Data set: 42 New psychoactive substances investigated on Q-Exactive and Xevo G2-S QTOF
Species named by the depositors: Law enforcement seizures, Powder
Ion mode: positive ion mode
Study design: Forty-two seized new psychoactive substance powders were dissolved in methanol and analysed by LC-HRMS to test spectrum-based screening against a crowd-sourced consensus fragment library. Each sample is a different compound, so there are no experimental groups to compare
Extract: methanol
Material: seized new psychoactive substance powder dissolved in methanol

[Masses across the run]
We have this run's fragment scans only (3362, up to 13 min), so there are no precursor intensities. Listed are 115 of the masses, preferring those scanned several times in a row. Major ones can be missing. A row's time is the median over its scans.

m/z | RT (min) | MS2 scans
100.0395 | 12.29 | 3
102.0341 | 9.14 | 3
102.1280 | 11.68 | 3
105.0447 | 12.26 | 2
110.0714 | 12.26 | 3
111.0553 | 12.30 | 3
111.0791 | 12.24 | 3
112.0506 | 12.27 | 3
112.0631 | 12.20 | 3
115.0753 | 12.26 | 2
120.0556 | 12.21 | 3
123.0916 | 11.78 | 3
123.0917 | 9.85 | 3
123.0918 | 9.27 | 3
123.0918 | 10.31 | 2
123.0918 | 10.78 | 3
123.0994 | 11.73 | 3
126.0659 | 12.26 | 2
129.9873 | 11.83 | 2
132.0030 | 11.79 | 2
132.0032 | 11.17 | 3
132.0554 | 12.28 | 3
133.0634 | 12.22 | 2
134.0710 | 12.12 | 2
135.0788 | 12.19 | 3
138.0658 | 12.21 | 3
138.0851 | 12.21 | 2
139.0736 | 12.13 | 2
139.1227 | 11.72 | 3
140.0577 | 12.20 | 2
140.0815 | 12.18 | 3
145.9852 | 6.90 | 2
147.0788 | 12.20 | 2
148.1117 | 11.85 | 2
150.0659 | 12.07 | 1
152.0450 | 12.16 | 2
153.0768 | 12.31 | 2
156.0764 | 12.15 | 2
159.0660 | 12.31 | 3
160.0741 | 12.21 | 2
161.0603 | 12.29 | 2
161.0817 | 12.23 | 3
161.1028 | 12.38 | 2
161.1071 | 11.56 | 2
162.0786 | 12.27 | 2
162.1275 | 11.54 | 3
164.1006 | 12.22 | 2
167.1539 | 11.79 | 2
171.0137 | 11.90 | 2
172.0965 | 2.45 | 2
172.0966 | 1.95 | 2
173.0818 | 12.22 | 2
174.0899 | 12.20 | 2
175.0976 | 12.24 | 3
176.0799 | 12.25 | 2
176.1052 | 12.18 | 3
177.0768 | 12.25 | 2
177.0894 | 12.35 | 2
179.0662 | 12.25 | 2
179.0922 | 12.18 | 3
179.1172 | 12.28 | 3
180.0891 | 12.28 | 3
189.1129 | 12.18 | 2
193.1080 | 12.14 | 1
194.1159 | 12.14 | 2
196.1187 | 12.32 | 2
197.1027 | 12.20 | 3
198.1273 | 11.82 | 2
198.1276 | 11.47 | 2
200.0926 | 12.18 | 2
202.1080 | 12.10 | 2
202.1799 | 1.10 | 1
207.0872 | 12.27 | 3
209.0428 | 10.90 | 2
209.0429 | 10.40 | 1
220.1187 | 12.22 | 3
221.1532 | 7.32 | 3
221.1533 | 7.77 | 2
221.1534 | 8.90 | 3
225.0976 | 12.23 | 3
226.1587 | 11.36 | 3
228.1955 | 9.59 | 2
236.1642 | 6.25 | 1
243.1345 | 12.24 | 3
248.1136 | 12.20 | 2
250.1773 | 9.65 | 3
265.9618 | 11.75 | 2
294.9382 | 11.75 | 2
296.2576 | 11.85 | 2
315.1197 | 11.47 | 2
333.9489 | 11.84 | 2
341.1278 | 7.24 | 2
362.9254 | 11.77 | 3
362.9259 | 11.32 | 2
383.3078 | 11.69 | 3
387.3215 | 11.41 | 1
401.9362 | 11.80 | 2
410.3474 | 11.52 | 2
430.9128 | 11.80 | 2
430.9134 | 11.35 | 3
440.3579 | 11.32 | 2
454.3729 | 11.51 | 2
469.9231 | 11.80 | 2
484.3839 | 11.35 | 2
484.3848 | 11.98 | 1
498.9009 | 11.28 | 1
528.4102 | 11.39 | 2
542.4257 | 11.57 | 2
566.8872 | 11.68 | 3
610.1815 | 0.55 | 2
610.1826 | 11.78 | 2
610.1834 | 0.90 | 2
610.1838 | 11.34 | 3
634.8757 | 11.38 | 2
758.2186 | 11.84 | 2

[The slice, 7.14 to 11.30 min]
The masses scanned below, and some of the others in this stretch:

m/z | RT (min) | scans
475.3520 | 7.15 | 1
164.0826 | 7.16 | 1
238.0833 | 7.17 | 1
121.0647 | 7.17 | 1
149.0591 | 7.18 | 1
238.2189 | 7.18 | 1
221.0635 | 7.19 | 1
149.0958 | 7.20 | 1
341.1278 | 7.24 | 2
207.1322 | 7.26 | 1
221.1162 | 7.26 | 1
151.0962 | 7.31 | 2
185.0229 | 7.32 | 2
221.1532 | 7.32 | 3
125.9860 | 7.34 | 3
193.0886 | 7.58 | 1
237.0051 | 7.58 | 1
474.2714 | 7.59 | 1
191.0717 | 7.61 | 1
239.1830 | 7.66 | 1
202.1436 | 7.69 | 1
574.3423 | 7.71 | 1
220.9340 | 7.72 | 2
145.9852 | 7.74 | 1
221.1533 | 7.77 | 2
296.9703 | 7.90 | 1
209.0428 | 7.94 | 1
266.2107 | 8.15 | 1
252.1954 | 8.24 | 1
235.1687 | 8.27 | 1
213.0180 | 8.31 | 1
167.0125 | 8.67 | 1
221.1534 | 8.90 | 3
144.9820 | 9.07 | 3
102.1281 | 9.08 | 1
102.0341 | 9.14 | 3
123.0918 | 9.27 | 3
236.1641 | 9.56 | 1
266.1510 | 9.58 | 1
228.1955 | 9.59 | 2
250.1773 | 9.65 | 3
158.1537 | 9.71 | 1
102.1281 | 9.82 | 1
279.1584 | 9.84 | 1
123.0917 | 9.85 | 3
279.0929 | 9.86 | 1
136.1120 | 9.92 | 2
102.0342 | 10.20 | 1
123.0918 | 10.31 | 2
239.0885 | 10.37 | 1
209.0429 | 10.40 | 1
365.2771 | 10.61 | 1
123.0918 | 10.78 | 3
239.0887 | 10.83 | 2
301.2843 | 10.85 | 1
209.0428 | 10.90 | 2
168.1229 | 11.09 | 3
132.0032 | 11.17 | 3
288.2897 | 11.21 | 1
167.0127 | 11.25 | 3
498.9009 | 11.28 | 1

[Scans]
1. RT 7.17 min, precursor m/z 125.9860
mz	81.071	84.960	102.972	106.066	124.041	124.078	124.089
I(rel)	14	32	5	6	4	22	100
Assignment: No confident formula. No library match.

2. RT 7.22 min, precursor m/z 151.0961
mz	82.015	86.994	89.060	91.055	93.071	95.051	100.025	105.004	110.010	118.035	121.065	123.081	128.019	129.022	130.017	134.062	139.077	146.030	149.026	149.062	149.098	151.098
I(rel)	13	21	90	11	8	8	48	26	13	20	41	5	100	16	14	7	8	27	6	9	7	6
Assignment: The ion is C6H15O4+. Much of the strong signal is not assigned to this ion.

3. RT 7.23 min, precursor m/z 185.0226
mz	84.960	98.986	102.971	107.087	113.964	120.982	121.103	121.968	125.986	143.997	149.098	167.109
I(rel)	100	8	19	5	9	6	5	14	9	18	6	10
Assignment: Reads as calcium adduct ion (CaC6H8N3Na+). Confidence 0.73.

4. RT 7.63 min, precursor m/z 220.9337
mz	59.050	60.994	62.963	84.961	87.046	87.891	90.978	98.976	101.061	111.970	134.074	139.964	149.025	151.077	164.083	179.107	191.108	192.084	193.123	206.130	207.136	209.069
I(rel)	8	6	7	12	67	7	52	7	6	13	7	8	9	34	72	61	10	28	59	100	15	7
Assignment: No confident formula. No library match.

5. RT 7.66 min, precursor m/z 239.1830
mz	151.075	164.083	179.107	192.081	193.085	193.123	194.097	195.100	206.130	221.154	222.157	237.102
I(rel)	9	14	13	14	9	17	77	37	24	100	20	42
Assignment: Tentative composition C14H24NO2+. What was isolated is the M+1 isotope of that ion.

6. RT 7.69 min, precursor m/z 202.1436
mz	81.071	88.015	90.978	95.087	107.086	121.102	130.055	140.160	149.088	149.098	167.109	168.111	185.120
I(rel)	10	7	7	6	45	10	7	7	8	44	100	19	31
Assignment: By mass alone: 95.087 C7H11+, 81.071 C6H9+. No confident formula. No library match.

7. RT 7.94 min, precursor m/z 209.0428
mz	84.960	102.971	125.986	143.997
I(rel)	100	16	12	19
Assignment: Reads as inorganic or metal-containing ion. Confidence 0.80.

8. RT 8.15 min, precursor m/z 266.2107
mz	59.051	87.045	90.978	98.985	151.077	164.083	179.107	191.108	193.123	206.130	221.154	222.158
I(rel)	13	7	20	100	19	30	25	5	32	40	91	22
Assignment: Tentative composition C16H28NO2+. Another ion of the same compound would help confirm this. Confidence 0.55.
Assigned peaks:
221.154: C14H21O2+ (loss of C2H7N)
193.123: C12H17O2+ (loss of C4H11N)
179.107: C11H15O2+ (loss of C5H13N)
151.077: C9H11O2+
87.045: C4H7O2+
59.051: C3H7O+

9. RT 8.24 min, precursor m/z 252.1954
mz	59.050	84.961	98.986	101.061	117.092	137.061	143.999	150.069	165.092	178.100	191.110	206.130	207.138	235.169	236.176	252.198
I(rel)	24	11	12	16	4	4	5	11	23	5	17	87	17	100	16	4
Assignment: Tentative composition C15H26NO2+. Confidence 0.64.
Assigned peaks:
252.198: precursor
235.169: C15H23O2+ (loss of NH3)
207.138: C13H19O2+ (loss of C2H7N)
165.092: C10H13O2+ (loss of C5H13N)
137.061: C8H9O2+
117.092: C6H13O2+
101.061: C5H9O2+
59.050: C3H7O+

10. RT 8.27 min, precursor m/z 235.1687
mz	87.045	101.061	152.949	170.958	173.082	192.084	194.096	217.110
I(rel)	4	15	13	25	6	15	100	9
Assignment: Tentative composition C15H23O2+. The call may need more than this one scan. Much of the strong signal is not assigned to this ion.

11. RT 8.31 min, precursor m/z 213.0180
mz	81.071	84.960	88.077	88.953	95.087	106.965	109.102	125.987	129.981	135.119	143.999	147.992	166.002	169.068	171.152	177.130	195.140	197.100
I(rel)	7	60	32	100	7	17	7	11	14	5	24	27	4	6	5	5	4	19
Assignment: No confident formula. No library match.

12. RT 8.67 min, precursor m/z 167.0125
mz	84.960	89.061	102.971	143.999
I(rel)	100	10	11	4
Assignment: Reads as inorganic or metal-containing ion. Confidence 0.80.

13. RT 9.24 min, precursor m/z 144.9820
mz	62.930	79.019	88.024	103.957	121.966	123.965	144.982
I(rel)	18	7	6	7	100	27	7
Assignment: Reads as inorganic or metal-containing ion. Confidence 0.80.

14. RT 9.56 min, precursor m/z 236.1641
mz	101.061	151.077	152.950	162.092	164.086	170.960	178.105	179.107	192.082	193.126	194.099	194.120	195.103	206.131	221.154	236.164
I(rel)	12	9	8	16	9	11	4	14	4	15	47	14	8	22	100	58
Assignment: Tentative composition C14H22NO2+.

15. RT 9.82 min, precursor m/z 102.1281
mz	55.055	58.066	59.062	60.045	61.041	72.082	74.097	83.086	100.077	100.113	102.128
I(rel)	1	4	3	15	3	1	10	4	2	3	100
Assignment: The ion is C6H16N+.

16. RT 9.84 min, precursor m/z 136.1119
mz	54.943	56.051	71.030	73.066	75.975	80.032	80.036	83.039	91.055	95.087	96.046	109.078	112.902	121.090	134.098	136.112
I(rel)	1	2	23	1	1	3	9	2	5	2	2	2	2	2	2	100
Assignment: The ion is C9H14N+.

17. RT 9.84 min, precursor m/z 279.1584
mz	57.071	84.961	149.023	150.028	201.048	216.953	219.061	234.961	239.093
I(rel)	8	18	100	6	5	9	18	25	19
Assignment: C16H23O4+; most likely C16H22O4 as [M+H]+. No structure assigned. Confidence 0.83. Likely class: Benzene and substituted derivatives.
Assigned peaks:
149.023: C8H5O3+
57.071: C4H9+

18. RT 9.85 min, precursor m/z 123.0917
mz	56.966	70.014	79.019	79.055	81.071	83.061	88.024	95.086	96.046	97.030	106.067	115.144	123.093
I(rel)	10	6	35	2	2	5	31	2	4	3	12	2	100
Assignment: Tentative composition C7H11N2+. The call may need more than this one scan.

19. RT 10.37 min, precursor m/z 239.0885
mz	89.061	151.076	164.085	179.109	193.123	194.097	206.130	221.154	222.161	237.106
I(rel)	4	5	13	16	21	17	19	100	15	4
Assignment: Tentative composition C10H16NaO5+. The call may need more than this one scan. Much of the strong signal is not assigned to this ion.

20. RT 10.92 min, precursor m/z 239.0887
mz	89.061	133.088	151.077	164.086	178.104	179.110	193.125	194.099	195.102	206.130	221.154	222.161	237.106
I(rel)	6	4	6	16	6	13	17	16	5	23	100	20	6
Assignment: Tentative composition C10H16NaO5+. The call may need more than this one scan. Much of the strong signal is not assigned to this ion.

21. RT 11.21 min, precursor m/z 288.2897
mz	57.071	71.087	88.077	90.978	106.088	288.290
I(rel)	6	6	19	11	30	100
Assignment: The ion is C17H38NO2+. Confidence 1.00.
Candidates for C17H34O2 [M+NH4]+, with the chance of each:
FA 17:0, CCCCCCCCCCCCCCCCC(=O)O: 26%
Methyl hexadecanoate, CCCCCCCCCCCCCCCC(=O)OC: 25%
none of these: 49%
Assigned peaks:
288.290: precursor
106.088: C4H12NO2+
88.077: C4H10NO+
71.087: C5H11+
57.071: C4H9+

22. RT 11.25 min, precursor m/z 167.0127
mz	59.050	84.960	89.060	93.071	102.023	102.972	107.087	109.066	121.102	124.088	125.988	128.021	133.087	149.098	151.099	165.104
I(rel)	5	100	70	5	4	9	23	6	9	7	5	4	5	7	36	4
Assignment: Reads as inorganic or metal-containing ion. This scan alone may not settle the call. Confidence 0.78.

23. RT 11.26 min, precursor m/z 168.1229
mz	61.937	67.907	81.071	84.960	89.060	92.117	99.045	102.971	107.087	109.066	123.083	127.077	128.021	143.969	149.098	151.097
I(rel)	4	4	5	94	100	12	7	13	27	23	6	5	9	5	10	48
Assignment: C6H18NO4+; most likely C6H14O4 as [M+NH4]+. No structure assigned.

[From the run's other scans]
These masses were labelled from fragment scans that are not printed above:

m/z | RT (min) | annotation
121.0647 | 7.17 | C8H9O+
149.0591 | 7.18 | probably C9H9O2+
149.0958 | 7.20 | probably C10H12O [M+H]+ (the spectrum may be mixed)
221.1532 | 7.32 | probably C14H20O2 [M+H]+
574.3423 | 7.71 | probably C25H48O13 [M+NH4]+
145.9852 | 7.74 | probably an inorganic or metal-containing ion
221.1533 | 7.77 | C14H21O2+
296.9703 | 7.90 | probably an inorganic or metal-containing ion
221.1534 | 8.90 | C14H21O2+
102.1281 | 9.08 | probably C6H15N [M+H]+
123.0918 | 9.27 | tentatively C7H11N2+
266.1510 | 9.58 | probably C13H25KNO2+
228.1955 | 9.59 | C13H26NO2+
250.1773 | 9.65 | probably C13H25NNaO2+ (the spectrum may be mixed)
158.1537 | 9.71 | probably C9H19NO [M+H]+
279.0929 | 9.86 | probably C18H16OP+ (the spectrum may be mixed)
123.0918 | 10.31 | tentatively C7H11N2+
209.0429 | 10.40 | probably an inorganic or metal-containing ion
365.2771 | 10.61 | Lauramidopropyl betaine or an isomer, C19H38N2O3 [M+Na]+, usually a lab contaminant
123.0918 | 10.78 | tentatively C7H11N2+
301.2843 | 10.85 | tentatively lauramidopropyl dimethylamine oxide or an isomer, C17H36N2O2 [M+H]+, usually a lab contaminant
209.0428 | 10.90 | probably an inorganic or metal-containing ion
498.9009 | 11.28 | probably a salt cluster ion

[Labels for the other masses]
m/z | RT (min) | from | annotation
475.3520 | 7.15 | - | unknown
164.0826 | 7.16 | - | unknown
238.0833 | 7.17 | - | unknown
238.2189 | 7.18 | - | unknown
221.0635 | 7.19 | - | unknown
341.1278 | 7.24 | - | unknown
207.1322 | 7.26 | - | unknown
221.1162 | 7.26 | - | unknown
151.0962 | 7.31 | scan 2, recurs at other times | probably C6H15O4+ (the spectrum may be mixed) (perhaps background, or a peak's tail)
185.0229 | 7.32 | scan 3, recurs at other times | probably a calcium adduct ion (perhaps background, or a peak's tail)
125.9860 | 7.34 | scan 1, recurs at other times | unknown (perhaps background, or a peak's tail)
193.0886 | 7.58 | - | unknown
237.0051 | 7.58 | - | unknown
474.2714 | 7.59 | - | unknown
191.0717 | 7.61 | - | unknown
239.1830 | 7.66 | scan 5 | perhaps an isotope peak of C14H24NO2+
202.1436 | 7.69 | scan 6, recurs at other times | unknown (perhaps background, or a peak's tail)
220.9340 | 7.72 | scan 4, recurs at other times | unknown (perhaps background, or a peak's tail)
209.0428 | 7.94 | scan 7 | probably an inorganic or metal-containing ion
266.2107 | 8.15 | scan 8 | tentatively C16H28NO2+
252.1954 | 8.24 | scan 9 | tentatively C15H26NO2+
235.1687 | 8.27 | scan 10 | tentatively C15H23O2+ (the spectrum may be mixed)
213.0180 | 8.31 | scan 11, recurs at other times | unknown (perhaps background, or a peak's tail)
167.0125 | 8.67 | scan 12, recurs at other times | probably an inorganic or metal-containing ion (perhaps background, or a peak's tail)
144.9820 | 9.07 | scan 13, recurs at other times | probably an inorganic or metal-containing ion (perhaps background, or a peak's tail)
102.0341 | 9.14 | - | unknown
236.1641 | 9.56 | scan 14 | tentatively C14H22NO2+
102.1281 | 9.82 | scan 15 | probably C6H16N+
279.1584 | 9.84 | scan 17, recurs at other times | probably C16H22O4 [M+H]+ (perhaps background, or a peak's tail)
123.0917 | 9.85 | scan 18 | tentatively C7H11N2+
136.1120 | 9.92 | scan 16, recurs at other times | probably C9H14N+ (perhaps background, or a peak's tail)
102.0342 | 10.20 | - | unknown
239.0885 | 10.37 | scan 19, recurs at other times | tentatively C10H16NaO5+ (the spectrum may be mixed) (perhaps background, or a peak's tail)
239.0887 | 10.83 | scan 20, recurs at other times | tentatively C10H16NaO5+ (the spectrum may be mixed) (perhaps background, or a peak's tail)
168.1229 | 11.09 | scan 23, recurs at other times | probably C6H14O4 [M+NH4]+ (perhaps background, or a peak's tail)
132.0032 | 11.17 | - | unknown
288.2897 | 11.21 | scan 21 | C17H38NO2+
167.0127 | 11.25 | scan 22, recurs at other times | probably an inorganic or metal-containing ion (perhaps background, or a peak's tail)